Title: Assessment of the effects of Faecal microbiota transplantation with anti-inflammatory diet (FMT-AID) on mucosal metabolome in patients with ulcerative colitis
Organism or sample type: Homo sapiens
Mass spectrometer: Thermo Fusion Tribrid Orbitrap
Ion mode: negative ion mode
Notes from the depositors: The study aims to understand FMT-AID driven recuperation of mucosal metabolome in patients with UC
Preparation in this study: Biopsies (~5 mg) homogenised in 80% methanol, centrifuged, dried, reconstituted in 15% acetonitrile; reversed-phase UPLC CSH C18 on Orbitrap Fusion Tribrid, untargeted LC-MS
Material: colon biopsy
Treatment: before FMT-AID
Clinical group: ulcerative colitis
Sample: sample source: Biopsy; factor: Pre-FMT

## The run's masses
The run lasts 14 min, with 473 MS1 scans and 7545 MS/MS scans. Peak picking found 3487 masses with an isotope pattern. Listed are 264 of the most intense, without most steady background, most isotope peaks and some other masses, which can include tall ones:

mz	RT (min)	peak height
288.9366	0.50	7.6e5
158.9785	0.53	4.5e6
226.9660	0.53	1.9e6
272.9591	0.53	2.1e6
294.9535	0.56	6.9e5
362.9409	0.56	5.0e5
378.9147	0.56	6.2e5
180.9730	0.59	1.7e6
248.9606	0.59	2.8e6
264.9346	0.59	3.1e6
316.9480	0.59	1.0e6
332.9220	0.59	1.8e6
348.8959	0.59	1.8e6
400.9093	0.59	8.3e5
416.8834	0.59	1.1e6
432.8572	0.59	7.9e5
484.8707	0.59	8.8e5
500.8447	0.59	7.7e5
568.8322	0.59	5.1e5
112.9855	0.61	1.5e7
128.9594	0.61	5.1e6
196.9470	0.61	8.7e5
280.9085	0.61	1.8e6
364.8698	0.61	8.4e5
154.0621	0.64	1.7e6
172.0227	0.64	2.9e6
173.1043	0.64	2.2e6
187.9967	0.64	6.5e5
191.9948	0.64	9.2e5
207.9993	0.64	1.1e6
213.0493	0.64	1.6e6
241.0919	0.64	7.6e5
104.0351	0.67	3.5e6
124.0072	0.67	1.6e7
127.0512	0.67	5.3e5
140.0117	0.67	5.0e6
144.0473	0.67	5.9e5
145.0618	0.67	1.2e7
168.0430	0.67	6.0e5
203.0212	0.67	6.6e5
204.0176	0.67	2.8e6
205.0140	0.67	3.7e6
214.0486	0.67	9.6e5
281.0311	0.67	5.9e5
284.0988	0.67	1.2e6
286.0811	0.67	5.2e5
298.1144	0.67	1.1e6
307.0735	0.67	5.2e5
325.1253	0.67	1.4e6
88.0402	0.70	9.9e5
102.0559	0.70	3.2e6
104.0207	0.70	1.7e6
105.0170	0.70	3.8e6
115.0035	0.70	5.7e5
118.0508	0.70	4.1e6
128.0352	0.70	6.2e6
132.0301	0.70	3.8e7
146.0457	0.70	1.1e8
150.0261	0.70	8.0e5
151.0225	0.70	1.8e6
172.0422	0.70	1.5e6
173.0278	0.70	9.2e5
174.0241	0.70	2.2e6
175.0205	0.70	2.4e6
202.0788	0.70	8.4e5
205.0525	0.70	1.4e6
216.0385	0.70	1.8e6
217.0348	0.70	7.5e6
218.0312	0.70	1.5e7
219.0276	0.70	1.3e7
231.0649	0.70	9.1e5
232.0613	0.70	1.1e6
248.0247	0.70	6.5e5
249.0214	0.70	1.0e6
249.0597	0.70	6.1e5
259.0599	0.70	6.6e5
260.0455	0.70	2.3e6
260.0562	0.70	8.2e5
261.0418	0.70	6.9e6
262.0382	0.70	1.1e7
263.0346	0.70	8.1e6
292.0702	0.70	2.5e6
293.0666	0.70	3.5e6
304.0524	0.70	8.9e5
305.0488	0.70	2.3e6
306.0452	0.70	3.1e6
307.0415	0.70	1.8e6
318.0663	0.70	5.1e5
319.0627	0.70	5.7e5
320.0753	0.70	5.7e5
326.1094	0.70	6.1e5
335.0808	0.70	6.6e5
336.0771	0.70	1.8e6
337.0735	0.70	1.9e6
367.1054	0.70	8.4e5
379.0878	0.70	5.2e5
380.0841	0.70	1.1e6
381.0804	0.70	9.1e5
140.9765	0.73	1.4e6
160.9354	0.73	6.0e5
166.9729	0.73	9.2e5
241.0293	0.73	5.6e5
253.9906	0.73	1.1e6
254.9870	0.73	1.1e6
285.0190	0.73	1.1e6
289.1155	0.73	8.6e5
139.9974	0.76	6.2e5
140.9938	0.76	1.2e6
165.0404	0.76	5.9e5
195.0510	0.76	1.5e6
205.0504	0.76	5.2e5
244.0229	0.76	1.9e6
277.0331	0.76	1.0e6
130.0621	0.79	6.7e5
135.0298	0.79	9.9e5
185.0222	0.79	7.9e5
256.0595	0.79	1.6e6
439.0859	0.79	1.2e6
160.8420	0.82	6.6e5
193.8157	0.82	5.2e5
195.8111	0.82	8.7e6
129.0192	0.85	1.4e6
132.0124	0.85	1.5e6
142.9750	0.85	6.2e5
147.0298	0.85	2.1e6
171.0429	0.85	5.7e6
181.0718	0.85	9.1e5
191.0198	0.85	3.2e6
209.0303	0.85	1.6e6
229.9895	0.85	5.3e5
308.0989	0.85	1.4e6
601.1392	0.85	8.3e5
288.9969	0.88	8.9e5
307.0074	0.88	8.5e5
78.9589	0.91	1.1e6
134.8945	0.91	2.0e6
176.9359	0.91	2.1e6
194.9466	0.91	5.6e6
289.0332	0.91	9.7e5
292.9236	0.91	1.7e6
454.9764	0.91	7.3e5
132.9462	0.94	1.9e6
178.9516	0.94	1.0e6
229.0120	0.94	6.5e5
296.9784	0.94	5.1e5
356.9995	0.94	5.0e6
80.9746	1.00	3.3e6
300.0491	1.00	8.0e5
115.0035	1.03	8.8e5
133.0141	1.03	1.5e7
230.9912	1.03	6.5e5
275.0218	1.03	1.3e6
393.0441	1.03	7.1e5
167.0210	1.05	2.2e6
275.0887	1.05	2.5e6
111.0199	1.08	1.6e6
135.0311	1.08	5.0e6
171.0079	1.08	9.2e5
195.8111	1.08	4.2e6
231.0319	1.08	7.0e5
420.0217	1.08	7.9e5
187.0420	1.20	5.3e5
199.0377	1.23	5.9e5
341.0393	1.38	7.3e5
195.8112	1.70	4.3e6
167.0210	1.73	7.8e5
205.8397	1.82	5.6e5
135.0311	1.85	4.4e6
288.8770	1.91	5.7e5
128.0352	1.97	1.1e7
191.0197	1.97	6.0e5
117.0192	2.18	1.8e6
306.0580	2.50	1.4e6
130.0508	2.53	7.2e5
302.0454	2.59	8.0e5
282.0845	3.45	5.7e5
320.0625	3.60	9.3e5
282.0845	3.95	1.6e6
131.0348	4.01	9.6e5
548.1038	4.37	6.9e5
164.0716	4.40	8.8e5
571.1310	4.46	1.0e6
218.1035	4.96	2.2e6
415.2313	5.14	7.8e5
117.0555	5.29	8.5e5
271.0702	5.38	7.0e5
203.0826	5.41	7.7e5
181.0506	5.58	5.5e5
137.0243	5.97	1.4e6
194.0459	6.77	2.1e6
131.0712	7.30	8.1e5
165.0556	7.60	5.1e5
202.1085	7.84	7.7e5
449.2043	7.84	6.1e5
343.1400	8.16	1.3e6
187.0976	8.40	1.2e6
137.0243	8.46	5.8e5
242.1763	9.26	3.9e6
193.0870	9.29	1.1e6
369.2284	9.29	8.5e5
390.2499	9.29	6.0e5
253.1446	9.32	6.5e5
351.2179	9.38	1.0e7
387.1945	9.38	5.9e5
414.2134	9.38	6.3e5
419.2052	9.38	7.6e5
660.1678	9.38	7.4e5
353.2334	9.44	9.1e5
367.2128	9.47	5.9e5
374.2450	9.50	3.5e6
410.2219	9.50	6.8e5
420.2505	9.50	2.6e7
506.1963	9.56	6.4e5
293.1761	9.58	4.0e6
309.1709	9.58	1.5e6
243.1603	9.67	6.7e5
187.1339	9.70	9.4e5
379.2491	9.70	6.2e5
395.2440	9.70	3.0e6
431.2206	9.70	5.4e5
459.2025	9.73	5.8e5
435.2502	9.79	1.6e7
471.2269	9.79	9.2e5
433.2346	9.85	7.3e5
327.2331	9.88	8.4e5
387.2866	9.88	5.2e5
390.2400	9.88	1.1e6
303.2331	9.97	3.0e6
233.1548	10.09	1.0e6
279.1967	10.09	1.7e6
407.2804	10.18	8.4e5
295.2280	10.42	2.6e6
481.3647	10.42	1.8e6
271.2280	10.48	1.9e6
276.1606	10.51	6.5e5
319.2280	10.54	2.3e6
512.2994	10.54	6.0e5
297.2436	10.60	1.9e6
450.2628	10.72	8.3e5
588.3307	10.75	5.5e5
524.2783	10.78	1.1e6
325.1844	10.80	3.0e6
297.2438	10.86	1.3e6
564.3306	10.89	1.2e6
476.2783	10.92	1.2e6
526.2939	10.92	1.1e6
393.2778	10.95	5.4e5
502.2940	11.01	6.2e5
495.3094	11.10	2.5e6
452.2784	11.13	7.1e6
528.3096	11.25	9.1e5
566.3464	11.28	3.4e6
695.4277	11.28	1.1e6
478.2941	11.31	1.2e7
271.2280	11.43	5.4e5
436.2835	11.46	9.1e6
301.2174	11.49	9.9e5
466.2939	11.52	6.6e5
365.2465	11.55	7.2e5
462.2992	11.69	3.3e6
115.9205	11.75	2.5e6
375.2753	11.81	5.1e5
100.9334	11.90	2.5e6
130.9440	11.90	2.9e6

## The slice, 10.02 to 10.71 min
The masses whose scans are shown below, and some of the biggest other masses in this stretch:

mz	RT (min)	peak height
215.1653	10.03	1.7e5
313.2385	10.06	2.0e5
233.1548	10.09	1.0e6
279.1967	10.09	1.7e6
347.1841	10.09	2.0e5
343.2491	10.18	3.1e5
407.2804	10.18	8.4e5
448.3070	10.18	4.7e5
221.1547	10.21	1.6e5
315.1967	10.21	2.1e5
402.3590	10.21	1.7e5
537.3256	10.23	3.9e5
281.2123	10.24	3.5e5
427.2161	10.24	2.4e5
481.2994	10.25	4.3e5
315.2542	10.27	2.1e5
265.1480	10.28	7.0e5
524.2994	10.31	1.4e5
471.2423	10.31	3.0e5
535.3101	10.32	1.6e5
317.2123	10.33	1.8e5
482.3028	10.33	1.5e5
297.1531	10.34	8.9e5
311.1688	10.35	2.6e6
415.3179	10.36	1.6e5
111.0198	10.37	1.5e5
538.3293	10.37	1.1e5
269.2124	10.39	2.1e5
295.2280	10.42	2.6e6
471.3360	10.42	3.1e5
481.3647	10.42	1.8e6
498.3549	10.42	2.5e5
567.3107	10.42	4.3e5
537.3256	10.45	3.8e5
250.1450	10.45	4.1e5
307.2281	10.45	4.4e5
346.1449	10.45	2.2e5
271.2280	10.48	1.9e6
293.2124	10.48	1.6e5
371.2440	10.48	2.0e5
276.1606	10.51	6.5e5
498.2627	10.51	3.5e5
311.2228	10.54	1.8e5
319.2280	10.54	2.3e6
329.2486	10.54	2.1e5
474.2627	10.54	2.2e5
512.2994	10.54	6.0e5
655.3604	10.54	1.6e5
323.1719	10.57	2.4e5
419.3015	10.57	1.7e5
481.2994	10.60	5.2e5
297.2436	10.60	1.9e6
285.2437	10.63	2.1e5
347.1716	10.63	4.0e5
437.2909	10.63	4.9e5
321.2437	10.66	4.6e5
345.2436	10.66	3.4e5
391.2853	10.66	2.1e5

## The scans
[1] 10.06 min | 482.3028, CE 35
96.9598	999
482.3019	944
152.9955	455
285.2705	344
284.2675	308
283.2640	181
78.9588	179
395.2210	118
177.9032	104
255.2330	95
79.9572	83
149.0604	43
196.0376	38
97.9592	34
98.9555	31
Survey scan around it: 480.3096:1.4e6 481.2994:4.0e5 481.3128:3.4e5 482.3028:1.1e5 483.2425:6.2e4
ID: The ion is C27H45O5S-. What was isolated is the M+1 isotope of that ion.

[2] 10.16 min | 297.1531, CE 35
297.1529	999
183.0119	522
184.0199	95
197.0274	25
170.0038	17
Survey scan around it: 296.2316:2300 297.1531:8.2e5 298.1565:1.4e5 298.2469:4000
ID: C16H25O3S-; most likely C16H26O3S as [M-H]-. No structure assigned. Confidence 1.00. Likely class: Benzene and substituted derivatives.
Possible structures for C16H26O3S [M-H]- (probability): 4-decan-3-ylbenzenesulfonic acid, CCCCCCCC(CC)c1ccc(S(=O)(=O)O)cc1 19%; 4-decan-2-ylbenzenesulfonic acid, CCCCCCCCC(C)c1ccc(S(=O)(=O)O)cc1 7%; 4-decylbenzenesulfonic acid, CCCCCCCCCCc1ccc(S(=O)(=O)O)cc1 5%; 4-decan-5-ylbenzenesulfonic acid, CCCCCC(CCCC)c1ccc(S(=O)(=O)O)cc1 4%; C10-LAS, CCCCCCC(CCC)c1ccc(S(=O)(=O)O)cc1 4%; none of these 61%
Annotated peaks: 183.0119 C8H7O3S- (loss of C8H18); 184.0199 C8H8O3S-•; 197.0274 C9H9O3S- (loss of C7H16); 297.1529 C16H25O3S- (precursor)

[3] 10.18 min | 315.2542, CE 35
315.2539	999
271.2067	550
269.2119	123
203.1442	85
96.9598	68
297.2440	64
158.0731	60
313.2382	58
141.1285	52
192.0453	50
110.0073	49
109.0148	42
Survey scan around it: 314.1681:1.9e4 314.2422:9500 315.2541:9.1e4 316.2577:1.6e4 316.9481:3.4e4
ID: C18H35O4-; most likely C18H36O4 as [M-H]-. No structure assigned.

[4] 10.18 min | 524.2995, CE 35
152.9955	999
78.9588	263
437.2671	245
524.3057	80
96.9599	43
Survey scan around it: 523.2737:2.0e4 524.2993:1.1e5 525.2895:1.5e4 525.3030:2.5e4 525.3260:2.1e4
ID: [M-H]- of LPS 18:0, C24H48NO9P; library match, given at the level the spectrum supports. (lysophosphatidylserine).
Annotated peaks: 78.9588 O3P-; 152.9955 C3H6O5P-; 437.2671 C21H42O7P- (loss of C3H5NO2)

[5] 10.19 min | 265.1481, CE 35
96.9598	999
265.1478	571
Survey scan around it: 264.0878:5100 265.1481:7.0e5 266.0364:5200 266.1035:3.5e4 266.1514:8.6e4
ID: [M-H]- of C12H26O4S; probably Dodecyl sulfate, CCCCCCCCCCCCOS(=O)(=O)O or a near isomer. Confidence 0.71. Likely class: Organic sulfuric acids and derivatives.
Annotated peaks: 96.9598 HO4S- (loss of C12H24); 265.1478 C12H25O4S- (precursor)

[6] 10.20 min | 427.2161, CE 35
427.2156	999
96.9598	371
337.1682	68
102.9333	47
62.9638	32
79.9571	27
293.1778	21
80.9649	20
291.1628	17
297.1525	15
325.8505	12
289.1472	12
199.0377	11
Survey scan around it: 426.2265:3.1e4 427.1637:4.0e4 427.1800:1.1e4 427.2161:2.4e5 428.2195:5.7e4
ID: C22H35O6S-; most likely C22H36O6S as [M-H]-. No structure assigned. Confidence 0.81.
Possible structures for C22H36O6S [M-H]- (probability): CC1(C2CCC3C2(C)CCC2C(C)(C)C(OS(=O)(=O)O)CCC23C)CCC(=O)O1 12%; C=C1CCC2C(C)(COC(C)=O)CCCC2(C)C1CCC(C)=CCOS(=O)(=O)O (in silico) 4%; none of these 84%
Annotated peaks: 80.9649 HO3S-; 96.9598 HO4S-; 291.1628 C14H27O4S- (loss of C8H8O2); 293.1778 C14H29O4S- (loss of C8H6O2); 297.1525 C16H25O3S- (loss of C6H10O3); 337.1682 C15H29O6S- (loss of C7H6); 427.2156 C22H35O6S- (precursor)

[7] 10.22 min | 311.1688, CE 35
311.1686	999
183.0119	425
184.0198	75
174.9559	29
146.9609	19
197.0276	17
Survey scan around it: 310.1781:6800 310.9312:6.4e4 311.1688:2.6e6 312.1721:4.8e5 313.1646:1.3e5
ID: The ion is C17H27O3S-. Confidence 1.00. Likely class: Benzene and substituted derivatives.
Annotated peaks: 183.0119 C8H7O3S- (loss of C9H20); 184.0198 C8H8O3S-•; 197.0276 C9H9O3S- (loss of C8H18); 311.1686 C17H27O3S- (precursor)

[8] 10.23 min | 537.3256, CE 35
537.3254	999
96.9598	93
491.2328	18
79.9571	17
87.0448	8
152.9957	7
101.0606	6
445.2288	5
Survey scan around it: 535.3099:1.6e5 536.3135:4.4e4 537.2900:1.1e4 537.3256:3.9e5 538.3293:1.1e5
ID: C30H49O6S-; most likely C30H50O6S as [M-H]-. No structure assigned. A better scan would help confirm this. Confidence 0.88.
Possible structures for C30H50O6S [M-H]- (probability): CC(C)=CC(O)CC(C)C1CCC2(C)C3CCC4C(C)(CO)C(OS(=O)(=O)O)CCC45CC35CCC12C 12%; none of these 88%
Annotated peaks: 87.0448 C4H7O2-; 96.9598 HO4S-; 101.0606 C5H9O2-; 537.3254 C30H49O6S- (precursor)

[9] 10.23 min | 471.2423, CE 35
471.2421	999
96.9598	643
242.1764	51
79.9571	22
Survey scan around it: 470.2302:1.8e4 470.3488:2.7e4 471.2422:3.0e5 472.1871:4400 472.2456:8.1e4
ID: C24H39O7S-; most likely C24H40O7S as [M-H]-. No structure assigned. Confidence 0.98. Likely class: Steroids and steroid derivatives.
Possible structures for C24H40O7S [M-H]- (probability): CC(CCC(=O)O)C1CCC2C3CCC4CC(OS(=O)(=O)O)CCC4(C)C3CC(O)C12C 13%; 3-Ketopetromyzonol sulfate, CC(CCCOS(=O)(=O)O)C1CCC2C3C(O)CC4CC(=O)CCC4(C)C3CC(O)C12C 9%; Ursodeoxycholic acid 3-sulfate, CC(CCC(=O)O)C1CCC2C3C(O)CC4CC(OS(=O)(=O)O)CCC4(C)C3CCC12C 6%; deoxycholic acid 12-sulfate, CC(CCC(=O)O)C1CCC2C3CCC4CC(O)CCC4(C)C3CC(OS(=O)(=O)O)C12C 6%; none of these 66%
Annotated peaks: 96.9598 HO4S-; 471.2421 C24H39O7S- (precursor)

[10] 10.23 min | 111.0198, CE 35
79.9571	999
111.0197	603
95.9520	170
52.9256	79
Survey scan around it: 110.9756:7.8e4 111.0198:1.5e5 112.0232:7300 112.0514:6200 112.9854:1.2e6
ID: Reads as inorganic or metal-containing ion. A better scan would help confirm this. Confidence 0.78.

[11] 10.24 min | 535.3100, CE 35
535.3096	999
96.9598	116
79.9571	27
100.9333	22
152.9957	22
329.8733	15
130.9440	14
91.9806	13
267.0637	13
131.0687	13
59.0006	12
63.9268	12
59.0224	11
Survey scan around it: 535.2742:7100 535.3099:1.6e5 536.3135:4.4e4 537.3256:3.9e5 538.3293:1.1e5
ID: Formula candidates: C24H48N4O5PS-, score 0.27.

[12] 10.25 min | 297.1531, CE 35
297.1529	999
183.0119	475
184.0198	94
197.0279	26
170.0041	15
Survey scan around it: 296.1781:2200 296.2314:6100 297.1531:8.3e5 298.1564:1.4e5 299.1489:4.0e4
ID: C16H25O3S-; most likely C16H26O3S as [M-H]-. No structure assigned. Confidence 1.00. Likely class: Benzene and substituted derivatives.
Possible structures for C16H26O3S [M-H]- (probability): 4-decan-3-ylbenzenesulfonic acid, CCCCCCCC(CC)c1ccc(S(=O)(=O)O)cc1 19%; 4-decan-2-ylbenzenesulfonic acid, CCCCCCCCC(C)c1ccc(S(=O)(=O)O)cc1 7%; 4-decylbenzenesulfonic acid, CCCCCCCCCCc1ccc(S(=O)(=O)O)cc1 5%; 4-decan-5-ylbenzenesulfonic acid, CCCCCC(CCCC)c1ccc(S(=O)(=O)O)cc1 4%; C10-LAS, CCCCCCC(CCC)c1ccc(S(=O)(=O)O)cc1 4%; none of these 61%
Annotated peaks: 183.0119 C8H7O3S- (loss of C8H18); 184.0198 C8H8O3S-•; 197.0279 C9H9O3S- (loss of C7H16); 297.1529 C16H25O3S- (precursor)

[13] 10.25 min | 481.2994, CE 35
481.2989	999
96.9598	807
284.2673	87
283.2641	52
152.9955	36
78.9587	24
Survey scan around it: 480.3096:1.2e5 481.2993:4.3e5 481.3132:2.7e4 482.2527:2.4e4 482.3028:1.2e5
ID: C27H45O5S-; most likely C27H46O5S as [M-H]-. No structure assigned. Confidence 1.00. Likely class: Steroids and steroid derivatives.
Possible structures for C27H46O5S [M-H]- (probability): larsucosterol, CC(CCCC(C)(C)O)C1CCC2C3CC=C4CC(OS(=O)(=O)O)CCC4(C)C3CCC12C 45%; CC(C)CCCC(C)C1CCC2C3CC4OC45CC(OS(=O)(=O)O)CCC5(C)C3CCC12C 7%; hydroxycholesterol 3-sulfate, CC(C)C(O)CCC(C)C1CCC2C3CC=C4CC(OS(=O)(=O)O)CCC4(C)C3CCC12C 5%; hydroxycholesterol 24-sulfate, CC(C)C(CCC(C)C1CCC2C3CC=C4CC(O)CCC4(C)C3CCC12C)OS(=O)(=O)O 4%; CC(C)CCCC(C)C1CCC2C3C(O)C=C4CC(OS(=O)(=O)O)CCC4(C)C3CCC12C 4%; none of these 35%
Annotated peaks: 96.9598 HO4S-; 283.2641 C18H35O2- (loss of C9H10O3S); 481.2989 C27H45O5S- (precursor)

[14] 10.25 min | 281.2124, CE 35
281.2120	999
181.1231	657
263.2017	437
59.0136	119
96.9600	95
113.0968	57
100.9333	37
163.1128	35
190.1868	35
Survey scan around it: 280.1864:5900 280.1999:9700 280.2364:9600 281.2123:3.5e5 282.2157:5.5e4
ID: The ion is C17H29O3-. Confidence 1.00. Likely class: Fatty Acyls.
Annotated peaks: 59.0136 C2H3O2-; 113.0968 C7H13O- (loss of C10H16O2); 163.1128 C11H15O- (loss of C6H14O2); 181.1231 C11H17O2- (loss of C6H12O); 263.2017 C17H27O2- (loss of H2O); 281.2120 C17H29O3- (precursor)

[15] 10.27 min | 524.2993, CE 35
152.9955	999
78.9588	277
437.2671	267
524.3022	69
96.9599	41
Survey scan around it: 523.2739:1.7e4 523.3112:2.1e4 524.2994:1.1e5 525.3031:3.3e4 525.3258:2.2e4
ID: LPS 18:0, C24H48NO9P, [M-H]- (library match). Compound class: lysophosphatidylserine.
Annotated peaks: 78.9588 O3P-; 152.9955 C3H6O5P-; 437.2671 C21H42O7P- (loss of C3H5NO2); 524.3022 C24H47NO9P- (precursor)

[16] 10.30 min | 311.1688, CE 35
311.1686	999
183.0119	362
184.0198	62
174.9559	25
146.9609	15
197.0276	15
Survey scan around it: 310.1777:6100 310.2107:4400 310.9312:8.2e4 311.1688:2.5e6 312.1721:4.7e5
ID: The ion is C17H27O3S-. Confidence 1.00. Likely class: Benzene and substituted derivatives.
Annotated peaks: 183.0119 C8H7O3S- (loss of C9H20); 184.0198 C8H8O3S-•; 197.0276 C9H9O3S- (loss of C8H18); 311.1686 C17H27O3S- (precursor)

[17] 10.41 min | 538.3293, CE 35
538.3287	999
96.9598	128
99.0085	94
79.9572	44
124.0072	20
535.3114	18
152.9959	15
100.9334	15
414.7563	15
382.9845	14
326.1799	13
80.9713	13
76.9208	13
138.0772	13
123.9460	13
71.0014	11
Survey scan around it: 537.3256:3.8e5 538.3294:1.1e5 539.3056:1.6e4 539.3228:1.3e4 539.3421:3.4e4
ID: C30H49O6S-; most likely C30H50O6S as [M-H]-. No structure assigned. What was isolated is the M+1 isotope of that ion. Confidence 0.88.

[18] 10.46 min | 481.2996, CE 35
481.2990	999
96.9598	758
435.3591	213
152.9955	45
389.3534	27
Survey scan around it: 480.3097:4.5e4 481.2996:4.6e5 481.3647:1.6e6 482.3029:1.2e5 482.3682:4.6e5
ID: C27H45O5S-; most likely C27H46O5S as [M-H]-. No structure assigned. Confidence 0.97. Likely class: Steroids and steroid derivatives.
Possible structures for C27H46O5S [M-H]- (probability): larsucosterol, CC(CCCC(C)(C)O)C1CCC2C3CC=C4CC(OS(=O)(=O)O)CCC4(C)C3CCC12C 45%; CC(C)CCCC(C)C1CCC2C3CC4OC45CC(OS(=O)(=O)O)CCC5(C)C3CCC12C 7%; hydroxycholesterol 3-sulfate, CC(C)C(O)CCC(C)C1CCC2C3CC=C4CC(OS(=O)(=O)O)CCC4(C)C3CCC12C 5%; hydroxycholesterol 24-sulfate, CC(C)C(CCC(C)C1CCC2C3CC=C4CC(O)CCC4(C)C3CCC12C)OS(=O)(=O)O 4%; CC(C)CCCC(C)C1CCC2C3C(O)C=C4CC(OS(=O)(=O)O)CCC4(C)C3CCC12C 4%; none of these 35%
Annotated peaks: 96.9598 HO4S-; 481.2990 C27H45O5S- (precursor)

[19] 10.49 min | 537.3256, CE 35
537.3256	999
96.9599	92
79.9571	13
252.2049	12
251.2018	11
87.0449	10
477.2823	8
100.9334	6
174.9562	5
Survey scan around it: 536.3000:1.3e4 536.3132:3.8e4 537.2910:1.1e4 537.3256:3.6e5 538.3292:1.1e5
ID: C30H49O6S-; most likely C30H50O6S as [M-H]-. No structure assigned. Confidence 0.92.
Possible structures for C30H50O6S [M-H]- (probability): CC(C)=CC(O)CC(C)C1CCC2(C)C3CCC4C(C)(CO)C(OS(=O)(=O)O)CCC45CC35CCC12C 13%; none of these 87%
Annotated peaks: 87.0449 C4H7O2-; 96.9599 HO4S-; 251.2018 C16H27O2-; 537.3256 C30H49O6S- (precursor)

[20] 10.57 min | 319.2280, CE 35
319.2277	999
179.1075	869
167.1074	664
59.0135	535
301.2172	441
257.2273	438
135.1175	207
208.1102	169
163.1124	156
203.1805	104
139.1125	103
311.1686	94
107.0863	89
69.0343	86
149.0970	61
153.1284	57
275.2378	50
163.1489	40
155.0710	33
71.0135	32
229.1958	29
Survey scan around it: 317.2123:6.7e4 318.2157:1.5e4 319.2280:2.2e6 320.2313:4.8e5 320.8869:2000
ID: The ion is C20H31O3-. Confidence 1.00. Likely class: Fatty Acyls.
Annotated peaks: 59.0135 C2H3O2-; 69.0343 C4H5O-; 107.0863 C8H11-; 135.1175 C10H15- (loss of C10H16O3); 139.1125 C9H15O- (loss of C11H16O2); 149.0970 C10H13O- (loss of C10H18O2); 153.1284 C10H17O- (loss of C10H14O2); 163.1124 C11H15O- (loss of C9H16O2); 163.1489 C12H19- (loss of C8H12O3); 167.1074 C10H15O2- (loss of C10H16O); 179.1075 C11H15O2- (loss of C9H16O); 203.1805 C15H23- (loss of C5H8O3); 208.1102 C12H16O3-•; 257.2273 C19H29- (loss of CH2O3); 275.2378 C19H31O- (loss of CO2); 301.2172 C20H29O2- (loss of H2O); 319.2277 C20H31O3- (precursor)

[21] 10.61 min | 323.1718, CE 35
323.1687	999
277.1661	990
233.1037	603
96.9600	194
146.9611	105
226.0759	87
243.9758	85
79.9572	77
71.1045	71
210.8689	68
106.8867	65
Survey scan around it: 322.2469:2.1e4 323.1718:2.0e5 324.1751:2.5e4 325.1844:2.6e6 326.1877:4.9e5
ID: Neutral losses: CH2O2 to 277.1661. Formula candidates: C15H23N4O4-, score 0.14; C15H31O3S2-, score 0.08.

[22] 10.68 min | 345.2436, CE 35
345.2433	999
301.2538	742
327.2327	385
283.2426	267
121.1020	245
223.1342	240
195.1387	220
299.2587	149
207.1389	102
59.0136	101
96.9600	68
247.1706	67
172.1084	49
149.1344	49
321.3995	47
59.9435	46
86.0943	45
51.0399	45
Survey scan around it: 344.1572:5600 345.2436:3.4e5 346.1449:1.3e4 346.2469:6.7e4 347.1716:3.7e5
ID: The ion is C22H33O3-. Confidence 0.98.
Annotated peaks: 59.0136 C2H3O2-; 121.1020 C9H13-; 195.1387 C12H19O2- (loss of C10H14O); 207.1389 C13H19O2- (loss of C9H14O); 223.1342 C13H19O3- (loss of C9H14); 247.1706 C16H23O2- (loss of C6H10O); 283.2426 C21H31- (loss of CH2O3); 301.2538 C21H33O- (loss of CO2); 327.2327 C22H31O2- (loss of H2O); 345.2433 C22H33O3- (precursor)

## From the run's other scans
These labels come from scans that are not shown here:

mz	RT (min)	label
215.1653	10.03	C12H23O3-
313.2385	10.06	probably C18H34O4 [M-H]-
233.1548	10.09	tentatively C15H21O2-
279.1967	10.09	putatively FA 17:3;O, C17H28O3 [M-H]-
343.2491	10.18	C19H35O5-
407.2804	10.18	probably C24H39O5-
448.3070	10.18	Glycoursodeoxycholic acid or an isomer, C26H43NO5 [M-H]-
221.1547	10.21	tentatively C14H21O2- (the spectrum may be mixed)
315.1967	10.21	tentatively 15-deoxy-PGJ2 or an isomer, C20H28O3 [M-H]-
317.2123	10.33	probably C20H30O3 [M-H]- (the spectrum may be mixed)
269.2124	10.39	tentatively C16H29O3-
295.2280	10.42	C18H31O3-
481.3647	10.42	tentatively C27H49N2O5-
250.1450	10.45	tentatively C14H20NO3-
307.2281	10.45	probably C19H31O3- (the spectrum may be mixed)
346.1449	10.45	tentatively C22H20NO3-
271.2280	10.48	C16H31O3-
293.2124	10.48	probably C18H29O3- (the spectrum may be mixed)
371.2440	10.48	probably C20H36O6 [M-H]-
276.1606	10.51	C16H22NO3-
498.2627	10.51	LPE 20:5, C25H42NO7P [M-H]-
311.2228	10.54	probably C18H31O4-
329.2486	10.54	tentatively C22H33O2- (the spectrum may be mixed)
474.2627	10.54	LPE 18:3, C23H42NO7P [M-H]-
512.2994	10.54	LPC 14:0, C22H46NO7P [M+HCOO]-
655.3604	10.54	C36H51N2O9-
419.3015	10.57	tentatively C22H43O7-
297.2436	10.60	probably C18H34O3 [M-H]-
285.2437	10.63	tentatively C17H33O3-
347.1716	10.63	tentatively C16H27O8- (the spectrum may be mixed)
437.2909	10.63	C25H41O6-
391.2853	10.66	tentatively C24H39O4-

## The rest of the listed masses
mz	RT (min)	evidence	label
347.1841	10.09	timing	probably [M-H+HCOONa]- of the molecule that gives 279.1967 (putatively FA 17:3;O)
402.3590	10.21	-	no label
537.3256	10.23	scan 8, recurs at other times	probably C30H50O6S [M-H]- (perhaps background, or a peak's tail)
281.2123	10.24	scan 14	C17H29O3-
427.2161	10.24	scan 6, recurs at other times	probably C22H36O6S [M-H]- (perhaps background, or a peak's tail)
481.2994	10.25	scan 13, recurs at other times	probably C27H46O5S [M-H]- (perhaps background, or a peak's tail)
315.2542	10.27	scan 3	probably C18H36O4 [M-H]-
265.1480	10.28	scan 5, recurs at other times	likely Dodecyl sulfate or an isomer, C12H26O4S [M-H]-, usually a lab contaminant (perhaps background, or a peak's tail)
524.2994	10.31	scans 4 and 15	putatively LPS 18:0, C24H48NO9P [M-H]-
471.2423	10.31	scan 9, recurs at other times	probably C24H40O7S [M-H]- (perhaps background, or a peak's tail)
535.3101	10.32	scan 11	no label
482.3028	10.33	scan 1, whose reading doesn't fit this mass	no label
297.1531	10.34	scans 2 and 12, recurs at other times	probably C16H26O3S [M-H]- (perhaps background, or a peak's tail)
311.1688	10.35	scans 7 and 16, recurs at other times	C17H27O3S- (perhaps background, or a peak's tail)
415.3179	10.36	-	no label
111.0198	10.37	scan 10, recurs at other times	probably an inorganic or metal-containing ion (perhaps background, or a peak's tail)
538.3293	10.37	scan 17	perhaps an isotope peak of C30H49O6S-
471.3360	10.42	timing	probably [M+Cl]- of the molecule that gives 481.3647 (tentatively C26H48N2O3)
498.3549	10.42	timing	probably [M+NO3]- of the molecule that gives 481.3647 (tentatively C26H48N2O3)
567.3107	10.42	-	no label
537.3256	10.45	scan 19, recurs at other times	probably C30H50O6S [M-H]- (perhaps background, or a peak's tail)
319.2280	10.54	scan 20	C20H31O3-
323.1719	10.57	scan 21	no label
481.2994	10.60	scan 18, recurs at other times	probably C27H46O5S [M-H]- (perhaps background, or a peak's tail)
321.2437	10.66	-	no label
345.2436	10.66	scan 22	C22H33O3-

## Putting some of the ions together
- At 10.09 min, 2 masses probably come from one molecule, putatively FA 17:3;O (C17H28O3): 279.1967 [M-H]- and 347.1841 [M-H+HCOONa]-.
- At 10.42 min, 3 masses probably come from one molecule, C26H48N2O3: 481.3647 [M+HCOO]-, 471.3360 [M+Cl]- and 498.3549 [M+NO3]-.